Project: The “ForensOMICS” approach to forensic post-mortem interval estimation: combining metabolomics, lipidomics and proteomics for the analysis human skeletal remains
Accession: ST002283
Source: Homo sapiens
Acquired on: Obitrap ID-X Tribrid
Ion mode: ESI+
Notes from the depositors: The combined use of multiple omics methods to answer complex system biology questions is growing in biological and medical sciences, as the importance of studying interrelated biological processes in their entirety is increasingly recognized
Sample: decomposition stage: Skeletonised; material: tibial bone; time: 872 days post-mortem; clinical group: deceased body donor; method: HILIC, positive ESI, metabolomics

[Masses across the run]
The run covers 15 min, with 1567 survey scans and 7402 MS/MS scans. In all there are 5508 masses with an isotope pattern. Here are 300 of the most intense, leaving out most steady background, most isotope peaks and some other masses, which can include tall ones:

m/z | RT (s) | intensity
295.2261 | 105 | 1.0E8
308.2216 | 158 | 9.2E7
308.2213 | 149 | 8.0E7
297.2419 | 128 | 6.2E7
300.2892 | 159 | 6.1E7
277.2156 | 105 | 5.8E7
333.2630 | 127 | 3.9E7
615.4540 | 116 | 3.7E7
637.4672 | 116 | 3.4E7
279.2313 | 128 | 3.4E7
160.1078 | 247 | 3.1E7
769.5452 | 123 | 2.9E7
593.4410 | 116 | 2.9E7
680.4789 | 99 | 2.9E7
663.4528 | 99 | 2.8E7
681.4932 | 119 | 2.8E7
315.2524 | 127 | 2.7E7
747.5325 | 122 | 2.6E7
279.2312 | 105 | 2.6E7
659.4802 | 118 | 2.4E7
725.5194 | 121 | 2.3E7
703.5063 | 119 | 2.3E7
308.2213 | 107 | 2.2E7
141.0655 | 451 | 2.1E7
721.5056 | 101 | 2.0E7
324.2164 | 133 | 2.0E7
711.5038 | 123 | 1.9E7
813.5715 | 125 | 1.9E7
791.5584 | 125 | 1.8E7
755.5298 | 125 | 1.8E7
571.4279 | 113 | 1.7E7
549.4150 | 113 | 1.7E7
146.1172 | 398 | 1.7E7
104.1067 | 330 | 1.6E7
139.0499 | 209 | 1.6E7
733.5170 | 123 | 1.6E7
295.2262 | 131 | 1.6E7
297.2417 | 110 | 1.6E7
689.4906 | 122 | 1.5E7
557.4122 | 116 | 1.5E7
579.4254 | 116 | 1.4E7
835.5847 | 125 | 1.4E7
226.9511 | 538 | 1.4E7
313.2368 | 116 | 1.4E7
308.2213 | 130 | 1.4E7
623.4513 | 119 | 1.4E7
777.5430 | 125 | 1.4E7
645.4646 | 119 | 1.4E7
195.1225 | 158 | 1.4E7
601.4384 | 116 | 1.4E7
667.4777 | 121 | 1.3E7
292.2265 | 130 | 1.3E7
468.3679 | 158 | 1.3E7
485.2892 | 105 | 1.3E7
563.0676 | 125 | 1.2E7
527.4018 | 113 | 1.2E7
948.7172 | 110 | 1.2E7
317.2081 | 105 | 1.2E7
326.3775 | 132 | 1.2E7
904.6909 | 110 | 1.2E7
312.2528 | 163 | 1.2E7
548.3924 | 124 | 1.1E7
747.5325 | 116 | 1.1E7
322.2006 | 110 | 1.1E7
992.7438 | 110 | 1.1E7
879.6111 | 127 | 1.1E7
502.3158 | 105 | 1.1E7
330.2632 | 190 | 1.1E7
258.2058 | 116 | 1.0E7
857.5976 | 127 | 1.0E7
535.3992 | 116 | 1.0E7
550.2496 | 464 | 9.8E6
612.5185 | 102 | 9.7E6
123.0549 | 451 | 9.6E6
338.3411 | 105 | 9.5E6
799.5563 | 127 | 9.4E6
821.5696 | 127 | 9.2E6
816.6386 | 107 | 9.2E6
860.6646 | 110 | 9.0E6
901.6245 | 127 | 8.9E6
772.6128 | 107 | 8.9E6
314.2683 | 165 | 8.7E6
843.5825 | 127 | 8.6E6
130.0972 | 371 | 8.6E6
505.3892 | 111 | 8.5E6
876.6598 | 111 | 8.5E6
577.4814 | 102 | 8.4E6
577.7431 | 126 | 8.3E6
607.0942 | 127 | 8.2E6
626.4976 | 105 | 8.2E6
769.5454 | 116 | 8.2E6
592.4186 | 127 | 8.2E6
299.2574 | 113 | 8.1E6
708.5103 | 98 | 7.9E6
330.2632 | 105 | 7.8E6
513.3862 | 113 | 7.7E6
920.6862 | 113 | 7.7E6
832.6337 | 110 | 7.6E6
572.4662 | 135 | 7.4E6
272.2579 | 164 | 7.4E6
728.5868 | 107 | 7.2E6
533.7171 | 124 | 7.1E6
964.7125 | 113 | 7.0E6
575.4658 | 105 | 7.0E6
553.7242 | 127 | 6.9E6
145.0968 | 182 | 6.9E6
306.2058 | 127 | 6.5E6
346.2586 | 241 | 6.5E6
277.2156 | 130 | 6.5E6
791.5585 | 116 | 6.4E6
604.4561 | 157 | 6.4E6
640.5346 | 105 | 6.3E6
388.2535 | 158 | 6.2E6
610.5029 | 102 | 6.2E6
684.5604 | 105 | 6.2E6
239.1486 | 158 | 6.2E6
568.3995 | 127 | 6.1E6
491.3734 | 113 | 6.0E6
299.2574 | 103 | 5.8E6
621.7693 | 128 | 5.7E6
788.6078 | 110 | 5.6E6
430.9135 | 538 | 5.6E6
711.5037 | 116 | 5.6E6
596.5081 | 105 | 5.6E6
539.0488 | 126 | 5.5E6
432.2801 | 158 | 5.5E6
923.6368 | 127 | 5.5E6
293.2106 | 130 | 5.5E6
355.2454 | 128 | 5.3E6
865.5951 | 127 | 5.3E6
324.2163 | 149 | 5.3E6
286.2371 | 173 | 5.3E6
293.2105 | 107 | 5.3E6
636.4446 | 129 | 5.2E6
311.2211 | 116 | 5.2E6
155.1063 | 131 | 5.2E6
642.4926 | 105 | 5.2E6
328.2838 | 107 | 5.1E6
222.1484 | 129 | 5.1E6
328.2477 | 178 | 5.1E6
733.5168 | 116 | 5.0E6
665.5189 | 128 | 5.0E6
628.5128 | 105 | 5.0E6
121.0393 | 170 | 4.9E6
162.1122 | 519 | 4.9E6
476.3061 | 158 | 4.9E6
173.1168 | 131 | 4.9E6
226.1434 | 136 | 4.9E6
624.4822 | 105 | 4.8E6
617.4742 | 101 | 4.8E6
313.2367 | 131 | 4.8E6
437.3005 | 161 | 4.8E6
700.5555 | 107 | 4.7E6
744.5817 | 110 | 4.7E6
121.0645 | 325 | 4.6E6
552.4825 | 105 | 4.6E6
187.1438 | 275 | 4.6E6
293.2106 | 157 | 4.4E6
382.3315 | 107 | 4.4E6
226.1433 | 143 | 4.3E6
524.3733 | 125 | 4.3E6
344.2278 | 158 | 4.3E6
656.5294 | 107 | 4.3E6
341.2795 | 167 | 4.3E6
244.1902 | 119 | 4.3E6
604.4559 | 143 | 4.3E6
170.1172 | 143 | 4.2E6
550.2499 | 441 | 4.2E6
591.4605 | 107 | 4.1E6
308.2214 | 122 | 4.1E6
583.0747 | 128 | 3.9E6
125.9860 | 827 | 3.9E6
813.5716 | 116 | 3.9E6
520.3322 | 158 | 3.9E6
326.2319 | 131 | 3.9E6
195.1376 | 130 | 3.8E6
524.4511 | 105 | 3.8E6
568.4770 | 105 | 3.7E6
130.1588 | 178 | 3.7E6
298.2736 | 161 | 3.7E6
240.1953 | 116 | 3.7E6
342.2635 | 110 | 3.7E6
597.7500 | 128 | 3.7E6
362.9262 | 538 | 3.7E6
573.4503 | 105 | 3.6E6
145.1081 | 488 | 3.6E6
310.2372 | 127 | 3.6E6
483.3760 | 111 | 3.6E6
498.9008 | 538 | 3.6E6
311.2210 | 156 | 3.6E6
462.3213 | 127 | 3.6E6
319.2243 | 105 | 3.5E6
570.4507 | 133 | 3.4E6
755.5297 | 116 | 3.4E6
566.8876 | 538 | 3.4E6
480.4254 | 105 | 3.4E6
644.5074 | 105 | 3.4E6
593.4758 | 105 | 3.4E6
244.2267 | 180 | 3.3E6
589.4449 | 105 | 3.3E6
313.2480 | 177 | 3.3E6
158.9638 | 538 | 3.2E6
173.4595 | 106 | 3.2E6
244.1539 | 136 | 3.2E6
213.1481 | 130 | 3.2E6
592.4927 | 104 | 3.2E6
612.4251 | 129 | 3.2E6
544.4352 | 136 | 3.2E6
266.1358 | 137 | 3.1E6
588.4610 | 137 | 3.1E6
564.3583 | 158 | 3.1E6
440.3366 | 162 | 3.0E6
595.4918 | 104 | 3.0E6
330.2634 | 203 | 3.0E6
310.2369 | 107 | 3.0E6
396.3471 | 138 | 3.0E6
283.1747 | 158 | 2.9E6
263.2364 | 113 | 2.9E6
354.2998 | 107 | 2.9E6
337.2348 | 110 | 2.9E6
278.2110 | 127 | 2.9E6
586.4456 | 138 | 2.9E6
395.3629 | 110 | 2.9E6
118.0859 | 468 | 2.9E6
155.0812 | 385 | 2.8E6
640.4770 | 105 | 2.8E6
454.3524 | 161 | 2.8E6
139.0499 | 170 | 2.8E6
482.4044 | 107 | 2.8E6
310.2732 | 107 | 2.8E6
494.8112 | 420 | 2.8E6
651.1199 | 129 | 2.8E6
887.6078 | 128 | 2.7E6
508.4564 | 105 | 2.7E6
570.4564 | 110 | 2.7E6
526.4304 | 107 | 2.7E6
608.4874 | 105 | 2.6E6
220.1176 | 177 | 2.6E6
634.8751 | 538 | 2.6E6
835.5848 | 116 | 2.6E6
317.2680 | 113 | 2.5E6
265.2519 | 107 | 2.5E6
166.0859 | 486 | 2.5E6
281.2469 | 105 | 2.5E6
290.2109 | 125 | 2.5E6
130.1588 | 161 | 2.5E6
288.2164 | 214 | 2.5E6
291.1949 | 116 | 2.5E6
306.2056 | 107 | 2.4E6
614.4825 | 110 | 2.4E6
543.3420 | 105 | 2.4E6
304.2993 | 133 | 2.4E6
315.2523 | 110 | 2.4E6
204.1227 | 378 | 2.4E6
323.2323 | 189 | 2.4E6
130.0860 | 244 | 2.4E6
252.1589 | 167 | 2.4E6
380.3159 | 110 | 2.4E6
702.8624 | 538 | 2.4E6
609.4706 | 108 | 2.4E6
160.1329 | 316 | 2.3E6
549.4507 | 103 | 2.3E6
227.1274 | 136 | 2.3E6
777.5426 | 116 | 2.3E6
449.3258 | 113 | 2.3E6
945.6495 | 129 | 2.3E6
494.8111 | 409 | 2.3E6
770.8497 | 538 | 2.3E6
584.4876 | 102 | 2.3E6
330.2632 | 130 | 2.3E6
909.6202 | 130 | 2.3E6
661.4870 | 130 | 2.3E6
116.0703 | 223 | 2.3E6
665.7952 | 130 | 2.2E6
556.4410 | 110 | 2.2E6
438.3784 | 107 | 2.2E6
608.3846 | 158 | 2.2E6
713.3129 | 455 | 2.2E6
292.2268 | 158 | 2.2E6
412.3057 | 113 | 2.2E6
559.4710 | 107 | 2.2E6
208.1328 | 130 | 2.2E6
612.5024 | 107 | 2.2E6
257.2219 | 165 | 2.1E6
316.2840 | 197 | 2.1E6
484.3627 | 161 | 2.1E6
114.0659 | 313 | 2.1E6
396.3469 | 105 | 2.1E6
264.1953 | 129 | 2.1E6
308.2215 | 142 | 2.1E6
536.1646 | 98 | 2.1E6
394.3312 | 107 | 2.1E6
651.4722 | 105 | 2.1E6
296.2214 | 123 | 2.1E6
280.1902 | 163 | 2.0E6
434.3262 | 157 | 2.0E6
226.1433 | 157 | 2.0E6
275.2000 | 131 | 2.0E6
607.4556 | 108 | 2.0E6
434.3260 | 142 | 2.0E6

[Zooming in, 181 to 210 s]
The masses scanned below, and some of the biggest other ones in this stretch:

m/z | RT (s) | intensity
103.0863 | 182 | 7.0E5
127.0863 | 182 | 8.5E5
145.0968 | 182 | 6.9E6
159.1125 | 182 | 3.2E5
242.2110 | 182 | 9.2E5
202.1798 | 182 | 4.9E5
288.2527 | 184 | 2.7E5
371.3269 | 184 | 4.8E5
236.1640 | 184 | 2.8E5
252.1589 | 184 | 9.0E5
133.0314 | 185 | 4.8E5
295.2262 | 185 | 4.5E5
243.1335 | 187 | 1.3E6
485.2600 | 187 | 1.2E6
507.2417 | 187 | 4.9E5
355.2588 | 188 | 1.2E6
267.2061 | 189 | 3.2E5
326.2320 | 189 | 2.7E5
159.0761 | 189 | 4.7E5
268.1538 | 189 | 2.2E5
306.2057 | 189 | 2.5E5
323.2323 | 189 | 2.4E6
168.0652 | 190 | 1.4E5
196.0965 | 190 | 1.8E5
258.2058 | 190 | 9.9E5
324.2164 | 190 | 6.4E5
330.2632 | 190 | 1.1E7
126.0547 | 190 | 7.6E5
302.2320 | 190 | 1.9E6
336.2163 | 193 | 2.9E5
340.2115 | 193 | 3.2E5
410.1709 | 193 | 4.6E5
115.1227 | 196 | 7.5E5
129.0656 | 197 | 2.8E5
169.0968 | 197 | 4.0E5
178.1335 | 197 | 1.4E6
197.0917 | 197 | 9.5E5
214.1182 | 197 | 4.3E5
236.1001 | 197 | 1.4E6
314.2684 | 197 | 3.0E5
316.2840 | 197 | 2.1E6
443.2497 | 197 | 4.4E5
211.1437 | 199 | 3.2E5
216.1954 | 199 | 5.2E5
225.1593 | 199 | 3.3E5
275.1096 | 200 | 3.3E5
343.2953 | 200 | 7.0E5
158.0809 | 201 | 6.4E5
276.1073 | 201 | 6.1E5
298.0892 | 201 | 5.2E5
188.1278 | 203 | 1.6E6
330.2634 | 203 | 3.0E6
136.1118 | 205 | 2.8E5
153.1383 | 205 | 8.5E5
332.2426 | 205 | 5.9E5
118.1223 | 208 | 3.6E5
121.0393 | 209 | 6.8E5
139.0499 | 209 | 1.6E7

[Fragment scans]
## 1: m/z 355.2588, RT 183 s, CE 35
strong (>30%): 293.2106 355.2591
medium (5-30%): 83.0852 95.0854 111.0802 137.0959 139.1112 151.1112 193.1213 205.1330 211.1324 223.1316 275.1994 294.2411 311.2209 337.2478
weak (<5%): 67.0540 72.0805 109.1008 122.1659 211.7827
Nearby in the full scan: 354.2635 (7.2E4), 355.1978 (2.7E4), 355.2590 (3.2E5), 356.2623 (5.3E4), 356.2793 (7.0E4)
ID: C19H35N2O4+ fits the precursor's mass; [M+H]+ of C19H34N2O4. Structure not assigned.
Assigned peaks: 67.0540: C5H7+; 72.0805: C4H10N+; 83.0852: C6H11+; 95.0854: C7H11+; 109.1008: C8H13+; 111.0802: C7H11O+; 137.0959: C9H13O+; 139.1112: C9H15O+; 151.1112: C10H15O+; 193.1213: C12H17O2+; 211.1324: C12H19O3+; 223.1316: C13H19O3+; 275.1994: C18H27O2+; 293.2106: C18H29O3+; 294.2411: C18H32NO2+; 311.2209: C18H31O4+; 337.2478: C19H33N2O3+; 355.2591: C19H35N2O4+ precursor

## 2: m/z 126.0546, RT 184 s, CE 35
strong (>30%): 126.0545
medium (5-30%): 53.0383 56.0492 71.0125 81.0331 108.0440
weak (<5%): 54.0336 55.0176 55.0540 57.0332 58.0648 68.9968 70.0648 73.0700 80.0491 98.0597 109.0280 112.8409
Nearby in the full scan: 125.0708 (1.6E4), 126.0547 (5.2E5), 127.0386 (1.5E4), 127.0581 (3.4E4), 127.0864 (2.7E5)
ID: C6H8NO2+; most likely C6H7NO2 as [M+H]+. No structure assigned.
Possible structures for C6H7NO2 [M+H]+ (probability): 2-methyl-4H-1,4-oxazepin-5-one, CC1=CNC(=O)C=CO1: 0.06; Cc1occc(=O)c1N (in silico): 0.04; Cc1c(N)occc1=O (in silico): 0.03; other: 0.87
Assigned peaks: 53.0383: C4H5+; 54.0336: C3H4N+; 55.0176: C3H3O+; 55.0540: C4H7+; 56.0492: C3H6N+; 57.0332: C3H5O+; 68.9968: C3HO2+; 70.0648: C4H8N+; 71.0125: C3H3O2+; 80.0491: C5H6N+; 81.0331: C5H5O+; 98.0597: C5H8NO+; 108.0440: C6H6NO+; 109.0280: C6H5O2+; 126.0545: C6H8NO2+ precursor

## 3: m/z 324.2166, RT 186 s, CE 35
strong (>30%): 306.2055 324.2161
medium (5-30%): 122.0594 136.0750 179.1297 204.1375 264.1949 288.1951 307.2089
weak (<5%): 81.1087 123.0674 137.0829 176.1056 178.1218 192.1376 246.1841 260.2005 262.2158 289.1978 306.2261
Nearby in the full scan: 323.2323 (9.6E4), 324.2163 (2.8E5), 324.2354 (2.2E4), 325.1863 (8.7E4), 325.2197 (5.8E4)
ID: C18H30NO4+; most likely C18H29NO4 as [M+H]+. No structure assigned.
Assigned peaks: 122.0594: C7H8NO+; 136.0750: C8H10NO+; 178.1218: C11H16NO+; 179.1297: C11H17NO+•; 192.1376: C12H18NO+; 204.1375: C13H18NO+; 260.2005: C17H26NO+; 264.1949: C16H26NO2+; 288.1951: C18H26NO2+; 306.2055: C18H28NO3+; 324.2161: C18H30NO4+ precursor

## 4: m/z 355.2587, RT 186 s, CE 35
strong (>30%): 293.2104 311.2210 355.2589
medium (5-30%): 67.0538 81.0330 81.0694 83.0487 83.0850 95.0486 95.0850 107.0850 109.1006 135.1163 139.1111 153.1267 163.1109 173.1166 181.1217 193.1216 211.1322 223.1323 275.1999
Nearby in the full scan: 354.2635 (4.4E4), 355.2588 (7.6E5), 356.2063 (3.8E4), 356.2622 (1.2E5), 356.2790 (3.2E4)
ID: Tentative composition C19H35N2O4+. This spectrum alone may not be enough to confirm it.
Assigned peaks: 67.0538: C5H7+; 81.0330: C5H5O+; 81.0694: C6H9+; 83.0487: C5H7O+; 83.0850: C6H11+; 95.0486: C6H7O+; 95.0850: C7H11+; 107.0850: C8H11+; 109.1006: C8H13+; 135.1163: C10H15+; 139.1111: C9H15O+; 153.1267: C10H17O+; 163.1109: C11H15O+; 173.1166: C9H17O3+; 181.1217: C11H17O2+; 193.1216: C12H17O2+; 211.1322: C12H19O3+; 223.1323: C13H19O3+; 275.1999: C18H27O2+; 293.2104: C18H29O3+; 311.2210: C18H31O4+; 355.2589: C19H35N2O4+ precursor

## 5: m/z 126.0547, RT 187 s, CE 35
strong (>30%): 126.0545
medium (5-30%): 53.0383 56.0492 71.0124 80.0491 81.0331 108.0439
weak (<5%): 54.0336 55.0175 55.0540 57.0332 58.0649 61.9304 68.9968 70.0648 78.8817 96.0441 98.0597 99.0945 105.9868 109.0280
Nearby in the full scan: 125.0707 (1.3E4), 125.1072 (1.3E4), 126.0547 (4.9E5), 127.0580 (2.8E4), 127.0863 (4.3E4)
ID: C6H8NO2+; most likely C6H7NO2 as [M+H]+. No structure assigned.
Possible structures for C6H7NO2 [M+H]+ (probability): 2-methyl-4H-1,4-oxazepin-5-one, CC1=CNC(=O)C=CO1: 0.06; Cc1occc(=O)c1N (in silico): 0.04; Cc1c(N)occc1=O (in silico): 0.03; other: 0.87
Assigned peaks: 53.0383: C4H5+; 54.0336: C3H4N+; 55.0175: C3H3O+; 55.0540: C4H7+; 56.0492: C3H6N+; 57.0332: C3H5O+; 68.9968: C3HO2+; 70.0648: C4H8N+; 71.0124: C3H3O2+; 80.0491: C5H6N+; 81.0331: C5H5O+; 96.0441: C5H6NO+; 98.0597: C5H8NO+; 108.0439: C6H6NO+; 109.0280: C6H5O2+; 126.0545: C6H8NO2+ precursor

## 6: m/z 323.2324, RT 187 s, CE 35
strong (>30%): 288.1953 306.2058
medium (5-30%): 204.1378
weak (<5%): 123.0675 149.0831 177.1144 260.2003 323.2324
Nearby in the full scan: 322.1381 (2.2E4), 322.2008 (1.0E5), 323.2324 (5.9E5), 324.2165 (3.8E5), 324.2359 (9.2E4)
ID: Ion formula C18H31N2O3+; adduct and structure open.
Assigned peaks: 204.1378: C13H18NO+; 260.2003: C17H26NO+; 288.1953: C18H26NO2+; 306.2058: C18H28NO3+; 323.2324: C18H31N2O3+ precursor

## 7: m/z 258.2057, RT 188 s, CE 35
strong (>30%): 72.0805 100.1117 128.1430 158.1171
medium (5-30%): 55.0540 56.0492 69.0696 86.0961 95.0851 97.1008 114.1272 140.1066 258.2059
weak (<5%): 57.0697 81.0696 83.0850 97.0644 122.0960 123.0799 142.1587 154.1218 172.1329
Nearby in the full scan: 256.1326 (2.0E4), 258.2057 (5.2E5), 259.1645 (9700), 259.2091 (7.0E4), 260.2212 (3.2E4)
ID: Tentative composition C14H28NO3+.
Assigned peaks: 55.0540: C4H7+; 56.0492: C3H6N+; 69.0696: C5H9+; 72.0805: C4H10N+; 86.0961: C5H12N+; 95.0851: C7H11+; 97.1008: C7H13+; 100.1117: C6H14N+; 114.1272: C7H16N+; 128.1430: C8H18N+; 140.1066: C8H14NO+; 142.1587: C9H20N+; 158.1171: C8H16NO2+; 258.2059: C14H28NO3+ precursor

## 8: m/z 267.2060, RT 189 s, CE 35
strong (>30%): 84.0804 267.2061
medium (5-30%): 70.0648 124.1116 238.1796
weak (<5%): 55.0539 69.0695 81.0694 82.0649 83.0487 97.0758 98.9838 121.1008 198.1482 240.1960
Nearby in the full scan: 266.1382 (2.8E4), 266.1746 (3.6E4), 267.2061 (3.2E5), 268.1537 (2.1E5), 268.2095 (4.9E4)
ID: C15H27N2O2+; most likely C15H26N2O2 as [M+H]+. No structure assigned.
Assigned peaks: 55.0539: C4H7+; 70.0648: C4H8N+; 84.0804: C5H10N+; 124.1116: C8H14N+; 238.1796: C14H24NO2+; 267.2061: C15H27N2O2+ precursor

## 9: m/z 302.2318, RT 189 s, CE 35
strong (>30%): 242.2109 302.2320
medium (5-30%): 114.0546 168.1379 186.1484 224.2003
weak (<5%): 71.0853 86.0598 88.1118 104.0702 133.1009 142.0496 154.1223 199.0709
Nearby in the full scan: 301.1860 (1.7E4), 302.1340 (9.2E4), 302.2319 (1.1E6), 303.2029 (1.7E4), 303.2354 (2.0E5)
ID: C16H32NO4+; most likely C16H31NO4 as [M+H]+. No structure assigned.
Assigned peaks: 88.1118: C5H14N+; 114.0546: C5H8NO2+; 168.1379: C10H18NO+; 186.1484: C10H20NO2+; 224.2003: C14H26NO+; 242.2109: C14H28NO2+; 302.2320: C16H32NO4+ precursor

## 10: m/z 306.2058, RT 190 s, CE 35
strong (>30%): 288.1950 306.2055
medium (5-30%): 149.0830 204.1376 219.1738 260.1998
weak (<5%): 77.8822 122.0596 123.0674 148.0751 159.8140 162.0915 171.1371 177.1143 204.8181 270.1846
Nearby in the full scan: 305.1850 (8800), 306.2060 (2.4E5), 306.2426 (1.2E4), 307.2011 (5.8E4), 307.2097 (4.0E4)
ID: Ion formula C18H28NO3+; adduct and structure open.
Assigned peaks: 122.0596: C7H8NO+; 148.0751: C9H10NO+; 149.0830: C9H11NO+•; 162.0915: C10H12NO+; 171.1371: C10H19O2+; 204.1376: C13H18NO+; 219.1738: C15H23O+; 260.1998: C17H26NO+; 270.1846: C18H24NO+; 288.1950: C18H26NO2+; 306.2055: C18H28NO3+ precursor

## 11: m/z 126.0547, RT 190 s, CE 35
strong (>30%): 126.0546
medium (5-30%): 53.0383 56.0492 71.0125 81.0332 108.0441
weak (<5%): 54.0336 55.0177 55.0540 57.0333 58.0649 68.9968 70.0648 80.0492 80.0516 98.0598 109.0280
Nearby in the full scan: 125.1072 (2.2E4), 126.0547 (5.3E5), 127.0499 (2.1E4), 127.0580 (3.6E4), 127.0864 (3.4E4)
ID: C6H8NO2+; most likely C6H7NO2 as [M+H]+. No structure assigned.
Possible structures for C6H7NO2 [M+H]+ (probability): 2-methyl-4H-1,4-oxazepin-5-one, CC1=CNC(=O)C=CO1: 0.06; Cc1occc(=O)c1N (in silico): 0.04; Cc1c(N)occc1=O (in silico): 0.03; other: 0.87
Assigned peaks: 53.0383: C4H5+; 54.0336: C3H4N+; 55.0177: C3H3O+; 55.0540: C4H7+; 56.0492: C3H6N+; 57.0333: C3H5O+; 68.9968: C3HO2+; 70.0648: C4H8N+; 71.0125: C3H3O2+; 80.0492: C5H6N+; 81.0332: C5H5O+; 98.0598: C5H8NO+; 108.0441: C6H6NO+; 109.0280: C6H5O2+; 126.0546: C6H8NO2+ precursor

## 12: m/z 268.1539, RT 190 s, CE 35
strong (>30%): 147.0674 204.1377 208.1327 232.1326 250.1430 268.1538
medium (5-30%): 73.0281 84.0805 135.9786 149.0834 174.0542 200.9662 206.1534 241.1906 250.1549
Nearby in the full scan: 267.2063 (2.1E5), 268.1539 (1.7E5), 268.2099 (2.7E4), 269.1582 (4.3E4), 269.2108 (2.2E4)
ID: C14H22NO4+; most likely C14H21NO4 as [M+H]+. No structure assigned.
Assigned peaks: 73.0281: C3H5O2+; 84.0805: C5H10N+; 147.0674: C9H9NO+•; 204.1377: C13H18NO+; 206.1534: C13H20NO+; 208.1327: C12H18NO2+; 232.1326: C14H18NO2+; 250.1430: C14H20NO3+; 268.1538: C14H22NO4+ precursor

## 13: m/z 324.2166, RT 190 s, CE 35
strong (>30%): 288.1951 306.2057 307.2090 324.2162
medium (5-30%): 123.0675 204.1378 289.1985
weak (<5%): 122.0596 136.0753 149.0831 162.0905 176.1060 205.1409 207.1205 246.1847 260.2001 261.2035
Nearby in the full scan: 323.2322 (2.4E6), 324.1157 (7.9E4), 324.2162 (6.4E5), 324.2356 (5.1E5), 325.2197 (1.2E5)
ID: C18H30NO4+; most likely C18H29NO4 as [M+H]+. No structure assigned.

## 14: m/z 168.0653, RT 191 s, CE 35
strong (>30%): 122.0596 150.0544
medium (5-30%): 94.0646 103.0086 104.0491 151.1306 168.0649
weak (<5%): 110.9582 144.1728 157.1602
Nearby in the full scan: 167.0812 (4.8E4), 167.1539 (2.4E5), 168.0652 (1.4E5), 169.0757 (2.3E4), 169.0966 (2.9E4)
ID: C8H10NO3+; most likely C8H9NO3 as [M+H]+. No structure assigned.
Possible structures for C8H9NO3 [M+H]+ (probability): Pyridoxal, Cc1ncc(CO)c(C=O)c1O: 0.11; other: 0.89
Assigned peaks: 94.0646: C6H8N+; 104.0491: C7H6N+; 122.0596: C7H8NO+; 150.0544: C8H8NO2+; 168.0649: C8H10NO3+ precursor

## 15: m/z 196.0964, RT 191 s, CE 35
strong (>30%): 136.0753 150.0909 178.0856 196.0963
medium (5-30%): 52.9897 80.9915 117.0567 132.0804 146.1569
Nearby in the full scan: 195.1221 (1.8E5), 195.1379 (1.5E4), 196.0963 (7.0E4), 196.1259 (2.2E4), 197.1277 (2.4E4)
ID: C10H14NO3+; most likely C10H13NO3 as [M+H]+. No structure assigned.
Assigned peaks: 117.0567: C8H7N+•; 132.0804: C9H10N+; 136.0753: C8H10NO+; 150.0909: C9H12NO+; 178.0856: C10H12NO2+; 196.0963: C10H14NO3+ precursor

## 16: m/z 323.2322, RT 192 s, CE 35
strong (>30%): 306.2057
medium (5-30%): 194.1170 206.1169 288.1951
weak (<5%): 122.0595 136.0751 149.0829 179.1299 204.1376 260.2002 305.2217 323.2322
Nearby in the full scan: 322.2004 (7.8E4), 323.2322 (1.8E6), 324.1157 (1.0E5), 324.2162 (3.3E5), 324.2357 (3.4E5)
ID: Ion formula C18H31N2O3+; adduct and structure open.
Assigned peaks: 122.0595: C7H8NO+; 194.1170: C11H16NO2+; 204.1376: C13H18NO+; 206.1169: C12H16NO2+; 260.2002: C17H26NO+; 288.1951: C18H26NO2+; 306.2057: C18H28NO3+; 323.2322: C18H31N2O3+ precursor

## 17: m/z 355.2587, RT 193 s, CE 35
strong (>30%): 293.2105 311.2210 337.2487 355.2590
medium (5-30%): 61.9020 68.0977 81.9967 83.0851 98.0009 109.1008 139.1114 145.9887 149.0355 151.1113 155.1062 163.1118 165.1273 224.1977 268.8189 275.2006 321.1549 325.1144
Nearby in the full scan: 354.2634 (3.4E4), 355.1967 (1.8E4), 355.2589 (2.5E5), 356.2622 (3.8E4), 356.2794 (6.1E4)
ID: Tentative composition C19H35N2O4+.
Assigned peaks: 83.0851: C6H11+; 109.1008: C8H13+; 139.1114: C9H15O+; 151.1113: C10H15O+; 155.1062: C9H15O2+; 163.1118: C11H15O+; 165.1273: C11H17O+; 293.2105: C18H29O3+; 311.2210: C18H31O4+; 355.2590: C19H35N2O4+ precursor

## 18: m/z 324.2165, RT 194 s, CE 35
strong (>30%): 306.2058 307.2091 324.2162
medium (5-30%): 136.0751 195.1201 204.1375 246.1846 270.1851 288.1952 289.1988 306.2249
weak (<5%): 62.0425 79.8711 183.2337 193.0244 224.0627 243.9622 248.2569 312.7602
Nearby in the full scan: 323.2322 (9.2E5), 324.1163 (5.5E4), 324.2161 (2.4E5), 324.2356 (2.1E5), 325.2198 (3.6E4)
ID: C18H30NO4+; most likely C18H29NO4 as [M+H]+. No structure assigned. The spectrum may be mixed.

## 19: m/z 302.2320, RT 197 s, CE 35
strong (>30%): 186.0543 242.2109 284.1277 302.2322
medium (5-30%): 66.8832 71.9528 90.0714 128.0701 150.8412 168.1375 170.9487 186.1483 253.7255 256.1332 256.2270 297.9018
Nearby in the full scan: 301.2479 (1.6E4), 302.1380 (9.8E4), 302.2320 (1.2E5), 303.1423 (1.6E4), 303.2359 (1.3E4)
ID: Ion formula C16H32NO4+; adduct and structure open. A better scan would help confirm this.

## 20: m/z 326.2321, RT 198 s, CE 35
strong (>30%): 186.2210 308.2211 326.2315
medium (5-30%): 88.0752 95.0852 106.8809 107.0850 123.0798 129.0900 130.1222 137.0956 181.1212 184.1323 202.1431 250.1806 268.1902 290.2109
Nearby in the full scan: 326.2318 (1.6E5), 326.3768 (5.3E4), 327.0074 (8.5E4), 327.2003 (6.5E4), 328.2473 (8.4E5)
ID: Ion formula C18H32NO4+; adduct and structure open.
Assigned peaks: 88.0752: C4H10NO+; 95.0852: C7H11+; 107.0850: C8H11+; 123.0798: C8H11O+; 129.0900: C7H13O2+; 130.1222: C7H16NO+; 137.0956: C9H13O+; 181.1212: C11H17O2+; 184.1323: C10H18NO2+; 186.2210: C12H28N+; 202.1431: C10H20NO3+; 268.1902: C15H26NO3+; 290.2109: C18H28NO2+; 308.2211: C18H30NO3+; 326.2315: C18H32NO4+ precursor

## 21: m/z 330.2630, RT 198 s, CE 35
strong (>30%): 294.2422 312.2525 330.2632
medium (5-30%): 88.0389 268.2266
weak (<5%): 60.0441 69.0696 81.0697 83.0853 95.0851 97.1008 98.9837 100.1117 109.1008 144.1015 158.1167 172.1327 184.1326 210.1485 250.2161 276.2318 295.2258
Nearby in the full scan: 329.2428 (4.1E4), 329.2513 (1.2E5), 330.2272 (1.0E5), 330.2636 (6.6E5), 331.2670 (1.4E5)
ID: C18H36NO4+; most likely C18H35NO4 as [M+H]+. No structure assigned.
Assigned peaks: 60.0441: C2H6NO+; 69.0696: C5H9+; 81.0697: C6H9+; 83.0853: C6H11+; 88.0389: C3H6NO2+; 95.0851: C7H11+; 97.1008: C7H13+; 100.1117: C6H14N+; 109.1008: C8H13+; 144.1015: C7H14NO2+; 158.1167: C8H16NO2+; 172.1327: C9H18NO2+; 184.1326: C10H18NO2+; 250.2161: C16H28NO+; 268.2266: C16H30NO2+; 276.2318: C18H30NO+; 294.2422: C18H32NO2+; 295.2258: C18H31O3+; 312.2525: C18H34NO3+; 330.2632: C18H36NO4+ precursor

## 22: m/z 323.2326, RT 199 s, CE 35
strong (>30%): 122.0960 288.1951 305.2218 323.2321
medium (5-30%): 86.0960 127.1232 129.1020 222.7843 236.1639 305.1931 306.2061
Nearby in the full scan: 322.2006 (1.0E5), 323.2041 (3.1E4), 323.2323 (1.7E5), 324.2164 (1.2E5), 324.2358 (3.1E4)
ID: Ion formula C18H31N2O3+; adduct and structure open.
Assigned peaks: 86.0960: C5H12N+; 122.0960: C8H12N+; 127.1232: C7H15N2+; 129.1020: C6H13N2O+; 236.1639: C14H22NO2+; 288.1951: C18H26NO2+; 305.2218: C18H29N2O2+; 306.2061: C18H28NO3+; 323.2321: C18H31N2O3+ precursor

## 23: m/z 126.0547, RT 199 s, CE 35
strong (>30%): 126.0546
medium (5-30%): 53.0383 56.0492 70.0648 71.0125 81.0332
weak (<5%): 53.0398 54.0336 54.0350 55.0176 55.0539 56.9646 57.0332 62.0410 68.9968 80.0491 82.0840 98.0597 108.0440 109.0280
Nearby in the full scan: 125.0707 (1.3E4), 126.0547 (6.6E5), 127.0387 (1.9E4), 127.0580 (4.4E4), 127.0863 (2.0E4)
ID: Ion formula C6H8NO2+; adduct and structure open.
Assigned peaks: 53.0383: C4H5+; 54.0336: C3H4N+; 55.0176: C3H3O+; 55.0539: C4H7+; 56.0492: C3H6N+; 57.0332: C3H5O+; 68.9968: C3HO2+; 70.0648: C4H8N+; 71.0125: C3H3O2+; 80.0491: C5H6N+; 81.0332: C5H5O+; 98.0597: C5H8NO+; 108.0440: C6H6NO+; 109.0280: C6H5O2+; 126.0546: C6H8NO2+ precursor

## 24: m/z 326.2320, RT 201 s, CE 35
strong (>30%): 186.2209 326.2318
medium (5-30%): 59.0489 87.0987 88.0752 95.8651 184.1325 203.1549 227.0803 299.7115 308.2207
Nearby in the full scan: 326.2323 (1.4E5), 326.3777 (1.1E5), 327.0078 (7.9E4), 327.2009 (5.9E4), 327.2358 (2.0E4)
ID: Tentative composition C18H32NO4+.
Possible structures for C18H31NO4 [M+H]+ (probability): CC1CC2OC(=O)C(CN(C)CCO)C2CC2(C)C(O)CCC12: 0.42; CC1CC2OC(=O)C(CNCCCO)C2CC2(C)C(O)CCC12: 0.11; CC(O)CNCC1C(=O)OC2CC(C)C3CCC(O)C3(C)CC21: 0.05; other: 0.42
Assigned peaks: 59.0489: C3H7O+; 88.0752: C4H10NO+; 184.1325: C10H18NO2+; 186.2209: C12H28N+; 308.2207: C18H30NO3+; 326.2318: C18H32NO4+ precursor

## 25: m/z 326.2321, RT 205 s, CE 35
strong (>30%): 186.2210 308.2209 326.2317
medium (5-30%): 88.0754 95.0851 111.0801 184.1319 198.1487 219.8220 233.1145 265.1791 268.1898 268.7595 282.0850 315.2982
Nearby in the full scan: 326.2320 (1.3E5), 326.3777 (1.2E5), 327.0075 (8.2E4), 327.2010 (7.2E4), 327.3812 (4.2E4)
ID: Ion formula C18H32NO4+; adduct and structure open.
Assigned peaks: 88.0754: C4H10NO+; 95.0851: C7H11+; 111.0801: C7H11O+; 184.1319: C10H18NO2+; 186.2210: C12H28N+; 198.1487: C11H20NO2+; 265.1791: C16H25O3+; 268.1898: C15H26NO3+; 308.2209: C18H30NO3+; 326.2317: C18H32NO4+ precursor

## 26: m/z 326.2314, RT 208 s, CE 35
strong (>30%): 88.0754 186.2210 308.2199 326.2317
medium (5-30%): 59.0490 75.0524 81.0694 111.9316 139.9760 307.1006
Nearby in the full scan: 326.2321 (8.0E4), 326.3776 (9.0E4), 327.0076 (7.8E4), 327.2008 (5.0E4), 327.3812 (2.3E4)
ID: Tentative composition C18H32NO4+. The spectrum may be mixed.
Possible structures for C18H31NO4 [M+H]+ (probability): CC1CC2OC(=O)C(CN(C)CCO)C2CC2(C)C(O)CCC12: 0.20; other: 0.80
Assigned peaks: 59.0490: C3H7O+; 81.0694: C6H9+; 88.0754: C4H10NO+; 186.2210: C12H28N+; 326.2317: C18H32NO4+ precursor

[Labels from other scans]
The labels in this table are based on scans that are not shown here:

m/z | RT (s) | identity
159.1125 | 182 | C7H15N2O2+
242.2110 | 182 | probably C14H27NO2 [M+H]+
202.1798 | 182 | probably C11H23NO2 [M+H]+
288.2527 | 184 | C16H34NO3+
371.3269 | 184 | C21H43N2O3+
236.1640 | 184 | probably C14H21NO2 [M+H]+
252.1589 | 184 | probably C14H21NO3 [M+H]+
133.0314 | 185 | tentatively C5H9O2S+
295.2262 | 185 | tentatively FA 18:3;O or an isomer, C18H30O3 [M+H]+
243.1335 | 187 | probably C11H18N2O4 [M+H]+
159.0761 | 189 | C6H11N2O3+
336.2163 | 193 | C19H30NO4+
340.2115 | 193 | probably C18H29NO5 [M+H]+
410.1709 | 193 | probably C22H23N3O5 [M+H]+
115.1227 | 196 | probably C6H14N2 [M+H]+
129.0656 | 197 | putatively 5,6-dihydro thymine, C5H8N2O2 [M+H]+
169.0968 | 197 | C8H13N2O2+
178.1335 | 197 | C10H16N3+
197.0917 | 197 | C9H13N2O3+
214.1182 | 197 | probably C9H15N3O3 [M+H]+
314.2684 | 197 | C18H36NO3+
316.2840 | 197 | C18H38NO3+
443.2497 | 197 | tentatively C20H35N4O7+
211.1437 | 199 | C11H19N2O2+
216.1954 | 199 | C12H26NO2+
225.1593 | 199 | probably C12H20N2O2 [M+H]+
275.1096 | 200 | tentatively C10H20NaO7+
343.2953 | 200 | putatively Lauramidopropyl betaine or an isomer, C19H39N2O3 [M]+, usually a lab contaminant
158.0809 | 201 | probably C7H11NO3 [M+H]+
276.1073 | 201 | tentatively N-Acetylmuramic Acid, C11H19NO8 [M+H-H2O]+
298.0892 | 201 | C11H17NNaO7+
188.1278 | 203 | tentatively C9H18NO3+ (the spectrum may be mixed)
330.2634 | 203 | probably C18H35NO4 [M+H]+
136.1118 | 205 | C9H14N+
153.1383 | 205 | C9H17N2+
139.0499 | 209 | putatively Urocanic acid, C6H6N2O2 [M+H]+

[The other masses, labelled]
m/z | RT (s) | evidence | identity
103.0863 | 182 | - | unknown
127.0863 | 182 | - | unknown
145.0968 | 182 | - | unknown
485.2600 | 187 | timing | probably [2M+H]+ of the molecule that gives 243.1335 (C11H18N2O4)
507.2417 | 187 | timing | probably [2M+Na]+ of the molecule that gives 243.1335 (C11H18N2O4)
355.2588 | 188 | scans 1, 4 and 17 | probably C19H34N2O4 [M+H]+
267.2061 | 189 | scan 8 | probably C15H26N2O2 [M+H]+
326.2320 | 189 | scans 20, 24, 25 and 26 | C18H32NO4+
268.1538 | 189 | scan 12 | probably C14H21NO4 [M+H]+
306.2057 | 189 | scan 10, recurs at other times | C18H28NO3+ (perhaps background, or a peak's tail)
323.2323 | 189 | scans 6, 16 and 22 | C18H31N2O3+
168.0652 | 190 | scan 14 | probably C8H9NO3 [M+H]+
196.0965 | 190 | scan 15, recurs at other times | probably C10H13NO3 [M+H]+ (perhaps background, or a peak's tail)
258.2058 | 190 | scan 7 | tentatively C14H28NO3+
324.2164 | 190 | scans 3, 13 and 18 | probably C18H29NO4 [M+H]+, in a PEG-type series, so probably a contaminant
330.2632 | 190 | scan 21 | probably C18H35NO4 [M+H]+
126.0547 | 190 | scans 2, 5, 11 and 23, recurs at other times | probably C6H7NO2 [M+H]+ (perhaps background, or a peak's tail)
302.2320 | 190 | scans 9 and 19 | probably C16H31NO4 [M+H]+
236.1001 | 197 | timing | probably [M+Na]+ of the molecule that gives 214.1182 (C9H15N3O3)
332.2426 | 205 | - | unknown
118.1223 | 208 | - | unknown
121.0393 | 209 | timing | probably [M+H-H2O]+ of the molecule that gives 139.0499 (putatively Urocanic acid)

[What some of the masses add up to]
- At 187 s, 3 masses probably come from one molecule, C11H18N2O4: 243.1335 [M+H]+, 485.2600 [2M+H]+ and 507.2417 [2M+Na]+.
- At 197 s, 2 masses probably come from one molecule, C9H15N3O3: 214.1182 [M+H]+ and 236.1001 [M+Na]+.
- At 209 s, 2 masses probably come from one molecule, putatively Urocanic acid (C6H6N2O2): 139.0499 [M+H]+ and 121.0393 [M+H-H2O]+.